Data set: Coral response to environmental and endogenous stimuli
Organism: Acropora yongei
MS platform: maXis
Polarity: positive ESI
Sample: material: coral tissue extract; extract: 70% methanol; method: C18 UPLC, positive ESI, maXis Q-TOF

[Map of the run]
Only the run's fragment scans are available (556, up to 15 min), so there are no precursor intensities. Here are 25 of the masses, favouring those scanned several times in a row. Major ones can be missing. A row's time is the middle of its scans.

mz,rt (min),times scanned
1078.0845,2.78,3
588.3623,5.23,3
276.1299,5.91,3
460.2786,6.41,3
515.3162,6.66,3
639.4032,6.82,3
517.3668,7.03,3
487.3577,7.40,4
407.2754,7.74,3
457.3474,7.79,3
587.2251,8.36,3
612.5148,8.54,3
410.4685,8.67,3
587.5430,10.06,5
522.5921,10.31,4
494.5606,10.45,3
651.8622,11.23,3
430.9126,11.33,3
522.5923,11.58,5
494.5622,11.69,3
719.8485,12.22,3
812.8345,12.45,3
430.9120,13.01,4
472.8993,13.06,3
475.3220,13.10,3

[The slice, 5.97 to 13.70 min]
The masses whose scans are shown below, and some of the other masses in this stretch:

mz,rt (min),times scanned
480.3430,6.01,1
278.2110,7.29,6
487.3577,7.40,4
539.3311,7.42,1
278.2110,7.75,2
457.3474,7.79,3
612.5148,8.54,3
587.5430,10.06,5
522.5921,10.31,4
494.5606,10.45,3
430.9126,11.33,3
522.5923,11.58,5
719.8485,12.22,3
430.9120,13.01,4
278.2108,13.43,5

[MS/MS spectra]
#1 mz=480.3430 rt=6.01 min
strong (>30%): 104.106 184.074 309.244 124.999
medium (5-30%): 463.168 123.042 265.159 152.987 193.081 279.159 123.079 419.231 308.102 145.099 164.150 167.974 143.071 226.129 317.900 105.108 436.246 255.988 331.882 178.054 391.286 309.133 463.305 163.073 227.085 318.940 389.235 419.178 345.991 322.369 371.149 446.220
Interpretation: Tentative composition C24H51NO6P+. This scan alone may not settle the call.

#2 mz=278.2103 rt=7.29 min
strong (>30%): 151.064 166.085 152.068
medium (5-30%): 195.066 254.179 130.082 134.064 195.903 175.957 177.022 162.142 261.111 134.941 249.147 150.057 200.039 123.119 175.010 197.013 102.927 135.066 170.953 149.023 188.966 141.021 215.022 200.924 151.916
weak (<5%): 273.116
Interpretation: [M+H]+ of C17H27NO2; a weak lead is 2-Ethylhexyl 4-(dimethylamino)benzoate, CCCCC(CC)COC(=O)c1ccc(N(C)C)cc1 or something close to it. Much of the strong signal is not assigned to this ion.

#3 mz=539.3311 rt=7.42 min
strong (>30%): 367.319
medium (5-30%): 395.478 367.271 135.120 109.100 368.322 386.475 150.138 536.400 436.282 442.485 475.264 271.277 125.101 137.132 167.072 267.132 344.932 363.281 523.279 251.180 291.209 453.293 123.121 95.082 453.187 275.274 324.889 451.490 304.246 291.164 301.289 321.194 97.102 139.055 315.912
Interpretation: Tentative composition C26H52O9P+. This scan alone may not settle the call.

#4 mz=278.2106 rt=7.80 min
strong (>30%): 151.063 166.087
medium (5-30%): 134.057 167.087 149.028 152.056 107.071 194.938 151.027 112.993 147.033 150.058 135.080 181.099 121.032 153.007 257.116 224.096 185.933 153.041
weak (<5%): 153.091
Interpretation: [M+H]+ of C17H27NO2; a weak lead is 2-Ethylhexyl 4-(dimethylamino)benzoate, CCCCC(CC)COC(=O)c1ccc(N(C)C)cc1 or something close to it.

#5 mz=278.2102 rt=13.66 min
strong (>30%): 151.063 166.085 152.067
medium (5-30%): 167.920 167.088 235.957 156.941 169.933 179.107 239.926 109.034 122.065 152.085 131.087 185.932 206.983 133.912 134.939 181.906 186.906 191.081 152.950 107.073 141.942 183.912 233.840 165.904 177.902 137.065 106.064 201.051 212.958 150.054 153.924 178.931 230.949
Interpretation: [M+H]+ of C17H27NO2; a weak lead is 2-Ethylhexyl 4-(dimethylamino)benzoate, CCCCC(CC)COC(=O)c1ccc(N(C)C)cc1 or something close to it. Much of the strong signal is not assigned to this ion.

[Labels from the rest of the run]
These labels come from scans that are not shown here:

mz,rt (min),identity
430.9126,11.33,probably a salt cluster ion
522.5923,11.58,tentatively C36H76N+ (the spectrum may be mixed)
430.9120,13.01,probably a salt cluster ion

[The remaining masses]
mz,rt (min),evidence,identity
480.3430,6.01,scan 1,tentatively C24H51NO6P+
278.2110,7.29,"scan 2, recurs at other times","tentatively 2-Ethylhexyl 4-(dimethylamino)benzoate or an isomer, C17H27NO2 [M+H]+ (the spectrum may be mixed) (perhaps background, or a peak's tail)"
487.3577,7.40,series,"likely an ethoxylated polymer, in a series 44.026 Da apart in neutral mass"
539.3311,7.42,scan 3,tentatively C26H52O9P+
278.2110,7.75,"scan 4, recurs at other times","tentatively 2-Ethylhexyl 4-(dimethylamino)benzoate or an isomer, C17H27NO2 [M+H]+ (perhaps background, or a peak's tail)"
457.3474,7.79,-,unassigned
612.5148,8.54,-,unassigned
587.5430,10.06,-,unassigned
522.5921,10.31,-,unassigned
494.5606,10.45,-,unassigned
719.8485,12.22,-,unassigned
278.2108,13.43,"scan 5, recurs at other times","tentatively 2-Ethylhexyl 4-(dimethylamino)benzoate or an isomer, C17H27NO2 [M+H]+ (the spectrum may be mixed) (perhaps background, or a peak's tail)"